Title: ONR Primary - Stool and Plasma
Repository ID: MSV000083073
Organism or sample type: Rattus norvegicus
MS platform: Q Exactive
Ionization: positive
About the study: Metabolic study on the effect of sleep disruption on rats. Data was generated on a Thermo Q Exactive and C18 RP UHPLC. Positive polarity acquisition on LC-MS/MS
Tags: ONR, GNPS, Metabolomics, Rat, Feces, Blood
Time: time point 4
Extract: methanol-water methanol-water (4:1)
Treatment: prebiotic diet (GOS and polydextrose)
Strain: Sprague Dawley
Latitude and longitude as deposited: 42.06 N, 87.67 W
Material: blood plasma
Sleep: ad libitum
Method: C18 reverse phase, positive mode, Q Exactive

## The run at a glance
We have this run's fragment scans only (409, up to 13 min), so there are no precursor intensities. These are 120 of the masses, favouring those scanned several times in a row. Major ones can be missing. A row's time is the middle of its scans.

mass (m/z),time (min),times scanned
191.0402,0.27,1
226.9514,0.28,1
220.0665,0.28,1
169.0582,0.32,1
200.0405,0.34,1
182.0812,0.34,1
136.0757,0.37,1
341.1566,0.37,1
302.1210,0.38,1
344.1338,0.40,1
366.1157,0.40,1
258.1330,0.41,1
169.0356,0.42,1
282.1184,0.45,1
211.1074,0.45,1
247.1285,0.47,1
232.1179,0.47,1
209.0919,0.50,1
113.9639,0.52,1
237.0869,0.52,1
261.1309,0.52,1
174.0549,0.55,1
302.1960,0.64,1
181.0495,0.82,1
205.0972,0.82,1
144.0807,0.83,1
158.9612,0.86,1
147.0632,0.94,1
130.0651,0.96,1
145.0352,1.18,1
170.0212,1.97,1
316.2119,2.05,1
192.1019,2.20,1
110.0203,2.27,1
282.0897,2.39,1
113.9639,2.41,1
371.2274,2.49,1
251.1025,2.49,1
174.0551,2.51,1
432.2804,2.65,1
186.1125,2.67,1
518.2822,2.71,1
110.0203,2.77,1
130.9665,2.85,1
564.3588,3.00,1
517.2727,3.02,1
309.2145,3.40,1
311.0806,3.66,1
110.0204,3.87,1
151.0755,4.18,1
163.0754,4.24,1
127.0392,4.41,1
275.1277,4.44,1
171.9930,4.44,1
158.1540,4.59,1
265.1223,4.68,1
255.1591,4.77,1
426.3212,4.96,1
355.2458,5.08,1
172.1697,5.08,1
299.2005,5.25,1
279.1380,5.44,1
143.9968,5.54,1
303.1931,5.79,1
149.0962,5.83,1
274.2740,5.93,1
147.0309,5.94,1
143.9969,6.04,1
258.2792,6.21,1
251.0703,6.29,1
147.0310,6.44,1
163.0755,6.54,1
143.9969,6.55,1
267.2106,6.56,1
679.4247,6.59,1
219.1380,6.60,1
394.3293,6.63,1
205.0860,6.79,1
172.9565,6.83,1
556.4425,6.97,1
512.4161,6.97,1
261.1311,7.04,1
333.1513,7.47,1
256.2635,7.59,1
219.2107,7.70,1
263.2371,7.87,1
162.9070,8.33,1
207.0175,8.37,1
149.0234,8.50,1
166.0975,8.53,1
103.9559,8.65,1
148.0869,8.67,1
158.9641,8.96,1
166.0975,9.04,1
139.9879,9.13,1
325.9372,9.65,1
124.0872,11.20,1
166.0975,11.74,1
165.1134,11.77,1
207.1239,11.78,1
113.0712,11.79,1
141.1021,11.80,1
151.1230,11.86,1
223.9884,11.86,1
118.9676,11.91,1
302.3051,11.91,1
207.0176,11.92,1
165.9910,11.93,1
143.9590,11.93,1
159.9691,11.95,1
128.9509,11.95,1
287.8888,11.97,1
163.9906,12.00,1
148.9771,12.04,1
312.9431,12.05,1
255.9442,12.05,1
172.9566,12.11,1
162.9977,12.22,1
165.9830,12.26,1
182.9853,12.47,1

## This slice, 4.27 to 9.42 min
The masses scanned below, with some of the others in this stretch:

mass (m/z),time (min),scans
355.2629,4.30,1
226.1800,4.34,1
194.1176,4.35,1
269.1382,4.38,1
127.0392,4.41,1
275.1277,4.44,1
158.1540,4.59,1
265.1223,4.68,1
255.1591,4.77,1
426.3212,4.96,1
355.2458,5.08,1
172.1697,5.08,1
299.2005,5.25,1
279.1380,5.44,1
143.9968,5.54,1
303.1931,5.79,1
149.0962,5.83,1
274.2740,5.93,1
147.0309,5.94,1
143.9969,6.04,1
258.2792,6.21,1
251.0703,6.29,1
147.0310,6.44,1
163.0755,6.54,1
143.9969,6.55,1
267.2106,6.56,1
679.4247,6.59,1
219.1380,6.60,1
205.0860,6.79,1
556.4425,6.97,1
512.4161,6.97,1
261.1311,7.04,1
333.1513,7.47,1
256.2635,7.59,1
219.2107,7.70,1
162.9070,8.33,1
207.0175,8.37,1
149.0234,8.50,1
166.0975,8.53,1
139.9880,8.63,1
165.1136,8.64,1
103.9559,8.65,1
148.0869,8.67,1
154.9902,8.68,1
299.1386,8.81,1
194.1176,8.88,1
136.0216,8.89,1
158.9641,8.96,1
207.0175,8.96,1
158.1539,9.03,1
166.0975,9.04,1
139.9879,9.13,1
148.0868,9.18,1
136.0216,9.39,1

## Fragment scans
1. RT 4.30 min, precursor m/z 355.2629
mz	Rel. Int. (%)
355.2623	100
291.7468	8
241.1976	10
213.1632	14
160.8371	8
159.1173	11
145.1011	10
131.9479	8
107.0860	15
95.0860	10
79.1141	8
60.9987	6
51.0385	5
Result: The ion is C24H35O2+. Confidence 0.92.
Assigned peaks: m/z 355.2623 C24H35O2+ (precursor); m/z 213.1632 C16H21+; m/z 159.1173 C12H15+; m/z 145.1011 C11H13+; m/z 107.0860 C8H11+; m/z 95.0860 C7H11+
Structure candidates, most likely first: 0.09 Apocholic acid, CC(CCC(=O)O)C1CCC2=C3CCC4CC(O)CCC4(C)C3CC(O)C21C as [M+H-2H2O]+; 0.04 CC(C)(C)C=C1CC2(C)C(=CCC3C4CCC(=O)C4(C)CCC32)CC1=O as [M+H]+; 0.87 other

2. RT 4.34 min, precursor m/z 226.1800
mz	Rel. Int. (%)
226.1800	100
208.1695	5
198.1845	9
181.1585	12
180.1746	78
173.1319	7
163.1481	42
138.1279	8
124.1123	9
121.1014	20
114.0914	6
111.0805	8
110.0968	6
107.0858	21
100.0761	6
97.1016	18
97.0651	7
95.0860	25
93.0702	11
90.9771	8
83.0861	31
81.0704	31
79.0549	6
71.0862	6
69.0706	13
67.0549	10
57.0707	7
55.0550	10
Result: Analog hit: FA 13:1;O2 | [M+H-H2O]+ | delta -0.9840 | +HN -O. That gives C13H24NO2+. Most simply O replaced by NH (such as acid to amide), position undetermined. The scaffold is a hypothesis.
Assigned peaks: m/z 226.1800 C13H24NO2+ (precursor); m/z 181.1585 C12H21O+; m/z 180.1746 C12H22N+; m/z 163.1481 C12H19+; m/z 138.1279 C9H16N+; m/z 124.1123 C8H14N+; m/z 121.1014 C9H13+; m/z 114.0914 C6H12NO+; m/z 111.0805 C7H11O+; m/z 110.0968 C7H12N+; m/z 107.0858 C8H11+; m/z 100.0761 C5H10NO+; m/z 97.1016 C7H13+; m/z 97.0651 C6H9O+; m/z 95.0860 C7H11+; m/z 93.0702 C7H9+; m/z 83.0861 C6H11+; m/z 81.0704 C6H9+; m/z 79.0549 C6H7+; m/z 71.0862 C5H11+; m/z 69.0706 C5H9+; m/z 67.0549 C5H7+; m/z 57.0707 C4H9+; m/z 55.0550 C4H7+

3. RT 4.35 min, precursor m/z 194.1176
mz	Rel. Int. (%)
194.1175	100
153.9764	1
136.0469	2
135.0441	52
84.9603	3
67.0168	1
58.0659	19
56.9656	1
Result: The ion is C11H16NO2+. Confidence 1.00.
Assigned peaks: m/z 194.1175 C11H16NO2+ (precursor); m/z 135.0441 C8H7O2+; m/z 58.0659 C3H8N+
Structure candidates for C11H16NO2 [M]+, most likely first: 0.32 (4-carboxyphenyl)methyl-trimethylazanium, C[N+](C)(C)Cc1ccc(C(=O)O)cc1; 0.05 (3-carboxyphenyl)methyl-trimethylazanium, C[N+](C)(C)Cc1cccc(C(=O)O)c1; 0.63 other

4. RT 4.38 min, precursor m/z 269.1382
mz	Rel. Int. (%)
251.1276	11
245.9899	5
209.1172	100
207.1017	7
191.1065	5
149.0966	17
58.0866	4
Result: The ion is C14H21O5+. Confidence 0.99.
Assigned peaks: m/z 251.1276 C14H19O4+; m/z 209.1172 C12H17O3+; m/z 207.1017 C12H15O3+; m/z 191.1065 C12H15O2+; m/z 149.0966 C10H13O+

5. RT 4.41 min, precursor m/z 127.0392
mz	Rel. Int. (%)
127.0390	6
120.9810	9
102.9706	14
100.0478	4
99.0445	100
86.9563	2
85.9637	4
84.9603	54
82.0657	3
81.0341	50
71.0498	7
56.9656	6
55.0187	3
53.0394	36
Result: The ion is C6H7O3+. Confidence 1.00.
Assigned peaks: m/z 127.0390 C6H7O3+ (precursor); m/z 99.0445 C5H7O2+; m/z 81.0341 C5H5O+; m/z 71.0498 C4H7O+; m/z 53.0394 C4H5+

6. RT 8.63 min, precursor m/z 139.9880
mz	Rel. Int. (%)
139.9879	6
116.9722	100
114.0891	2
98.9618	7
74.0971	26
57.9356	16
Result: Reads as inorganic or metal-containing ion. Confidence 0.80.

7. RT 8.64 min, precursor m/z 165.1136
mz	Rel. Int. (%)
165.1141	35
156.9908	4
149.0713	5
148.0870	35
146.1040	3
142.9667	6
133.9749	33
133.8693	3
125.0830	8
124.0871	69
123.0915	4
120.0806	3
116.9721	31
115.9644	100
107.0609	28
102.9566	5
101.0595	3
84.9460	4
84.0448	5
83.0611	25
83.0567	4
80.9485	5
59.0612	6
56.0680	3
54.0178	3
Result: Best ion formula, uncertain: C8H13N4+.

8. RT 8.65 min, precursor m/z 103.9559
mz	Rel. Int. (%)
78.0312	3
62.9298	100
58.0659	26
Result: Reads as inorganic or metal-containing ion. This scan alone may not settle the call. Confidence 0.68.

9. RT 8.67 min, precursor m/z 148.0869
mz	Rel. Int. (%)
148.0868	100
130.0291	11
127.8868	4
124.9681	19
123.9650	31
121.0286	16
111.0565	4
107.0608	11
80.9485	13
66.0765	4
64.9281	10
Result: Best ion formula, uncertain: C8H10N3+.

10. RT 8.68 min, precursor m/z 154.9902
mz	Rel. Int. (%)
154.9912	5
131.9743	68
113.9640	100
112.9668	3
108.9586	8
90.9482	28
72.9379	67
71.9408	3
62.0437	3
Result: Reads as inorganic or metal-containing ion. Confidence 0.80.

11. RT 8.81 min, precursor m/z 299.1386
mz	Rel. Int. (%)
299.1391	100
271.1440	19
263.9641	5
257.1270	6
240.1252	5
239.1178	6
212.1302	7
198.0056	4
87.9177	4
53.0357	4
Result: Best ion formula, uncertain: C17H19N2O3+. This scan alone may not settle the call. Confidence 0.88.
Assigned peaks: m/z 299.1391 C17H19N2O3+ (precursor); m/z 271.1440 C16H19N2O2+; m/z 240.1252 C15H16N2O+•; m/z 239.1178 C15H15N2O+; m/z 212.1302 C14H16N2+•

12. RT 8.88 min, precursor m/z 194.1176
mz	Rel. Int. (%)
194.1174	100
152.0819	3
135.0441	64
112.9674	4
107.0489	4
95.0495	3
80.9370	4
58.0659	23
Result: Tentatively (4-carboxyphenyl)methyl-trimethylazanium, C[N+](C)(C)Cc1ccc(C(=O)O)cc1 (C11H16NO2, [M]+). Confidence 0.57.
Assigned peaks: m/z 194.1174 C11H16NO2+ (precursor); m/z 135.0441 C8H7O2+; m/z 107.0489 C7H7O+; m/z 95.0495 C6H7O+; m/z 58.0659 C3H8N+
Structure candidates for C11H16NO2 [M]+, most likely first: 0.57 (4-carboxyphenyl)methyl-trimethylazanium, C[N+](C)(C)Cc1ccc(C(=O)O)cc1; 0.06 (3-carboxyphenyl)methyl-trimethylazanium, C[N+](C)(C)Cc1cccc(C(=O)O)c1; 0.37 other

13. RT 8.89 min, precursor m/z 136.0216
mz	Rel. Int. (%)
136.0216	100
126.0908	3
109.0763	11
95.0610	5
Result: Best ion formula, uncertain: C7H6NS+.

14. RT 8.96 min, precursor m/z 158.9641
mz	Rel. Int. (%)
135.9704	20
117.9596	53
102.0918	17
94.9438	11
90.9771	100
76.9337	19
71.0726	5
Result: Reads as salt cluster ion. Confidence 0.80.

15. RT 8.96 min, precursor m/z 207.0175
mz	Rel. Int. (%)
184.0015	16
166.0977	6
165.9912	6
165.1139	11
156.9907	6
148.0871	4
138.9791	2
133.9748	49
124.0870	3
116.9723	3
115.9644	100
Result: No confident formula. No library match.

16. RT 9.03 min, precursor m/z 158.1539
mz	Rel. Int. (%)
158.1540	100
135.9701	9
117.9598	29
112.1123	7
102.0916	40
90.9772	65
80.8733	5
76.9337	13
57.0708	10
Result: Ion C9H20NO+, likely [M+H]+ of C9H19NO; structure open.

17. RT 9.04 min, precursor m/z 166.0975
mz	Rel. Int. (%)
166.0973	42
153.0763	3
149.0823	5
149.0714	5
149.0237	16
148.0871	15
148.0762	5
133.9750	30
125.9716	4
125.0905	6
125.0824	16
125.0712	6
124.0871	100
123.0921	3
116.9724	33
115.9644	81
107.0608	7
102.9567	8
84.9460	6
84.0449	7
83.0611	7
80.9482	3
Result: The ion is C8H12N3O+. This scan alone may not settle the call.

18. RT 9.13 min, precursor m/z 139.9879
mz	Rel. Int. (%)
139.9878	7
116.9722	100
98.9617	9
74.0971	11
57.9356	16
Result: Reads as inorganic or metal-containing ion. Confidence 0.80.

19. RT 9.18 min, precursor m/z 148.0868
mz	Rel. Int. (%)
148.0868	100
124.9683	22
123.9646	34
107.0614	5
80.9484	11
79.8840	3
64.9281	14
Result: Best ion formula, uncertain: C8H10N3+.

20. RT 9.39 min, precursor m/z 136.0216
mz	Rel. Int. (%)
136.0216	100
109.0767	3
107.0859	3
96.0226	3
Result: Best ion formula, uncertain: C7H6NS+.

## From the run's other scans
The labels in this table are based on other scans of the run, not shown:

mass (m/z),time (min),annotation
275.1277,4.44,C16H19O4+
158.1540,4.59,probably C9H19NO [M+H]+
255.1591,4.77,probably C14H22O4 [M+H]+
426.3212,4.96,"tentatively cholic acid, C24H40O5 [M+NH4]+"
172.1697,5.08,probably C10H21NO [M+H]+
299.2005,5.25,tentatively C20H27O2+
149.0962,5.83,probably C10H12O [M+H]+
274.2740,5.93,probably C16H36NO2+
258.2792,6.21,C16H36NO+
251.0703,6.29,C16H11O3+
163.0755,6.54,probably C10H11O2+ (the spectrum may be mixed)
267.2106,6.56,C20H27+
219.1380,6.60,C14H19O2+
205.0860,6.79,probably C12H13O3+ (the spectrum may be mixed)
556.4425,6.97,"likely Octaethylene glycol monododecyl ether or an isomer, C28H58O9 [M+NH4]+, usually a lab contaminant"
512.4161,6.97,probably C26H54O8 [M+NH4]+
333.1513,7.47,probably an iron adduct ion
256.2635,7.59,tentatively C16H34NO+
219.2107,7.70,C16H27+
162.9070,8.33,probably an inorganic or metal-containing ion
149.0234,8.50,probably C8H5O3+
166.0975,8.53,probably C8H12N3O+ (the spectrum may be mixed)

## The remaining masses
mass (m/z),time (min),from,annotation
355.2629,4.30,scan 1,C24H35O2+
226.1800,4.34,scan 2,C13H24NO2+
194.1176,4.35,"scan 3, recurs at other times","C11H16NO2+ (perhaps background, or a peak's tail)"
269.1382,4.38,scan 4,C14H21O5+
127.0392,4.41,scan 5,C6H7O3+
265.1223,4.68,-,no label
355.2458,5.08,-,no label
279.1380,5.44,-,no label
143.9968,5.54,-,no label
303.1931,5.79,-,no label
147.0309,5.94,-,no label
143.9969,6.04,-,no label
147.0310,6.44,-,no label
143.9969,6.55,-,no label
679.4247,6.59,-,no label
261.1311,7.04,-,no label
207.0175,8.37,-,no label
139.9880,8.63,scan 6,probably an inorganic or metal-containing ion
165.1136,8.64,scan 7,tentatively C8H13N4+
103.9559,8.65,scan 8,probably an inorganic or metal-containing ion
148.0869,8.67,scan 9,tentatively C8H10N3+
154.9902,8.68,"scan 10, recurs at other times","probably an inorganic or metal-containing ion (perhaps background, or a peak's tail)"
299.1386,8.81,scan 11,tentatively C17H19N2O3+
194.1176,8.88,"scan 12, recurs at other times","tentatively (4-carboxyphenyl)methyl-trimethylazanium, C11H16NO2 [M]+, usually a lab contaminant (perhaps background, or a peak's tail)"
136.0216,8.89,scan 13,tentatively C7H6NS+
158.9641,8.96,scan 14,probably a salt cluster ion
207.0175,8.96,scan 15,no label
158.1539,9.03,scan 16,probably C9H19NO [M+H]+
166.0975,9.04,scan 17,probably C8H12N3O+
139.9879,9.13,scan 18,probably an inorganic or metal-containing ion
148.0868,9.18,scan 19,tentatively C8H10N3+
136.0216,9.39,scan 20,tentatively C7H6NS+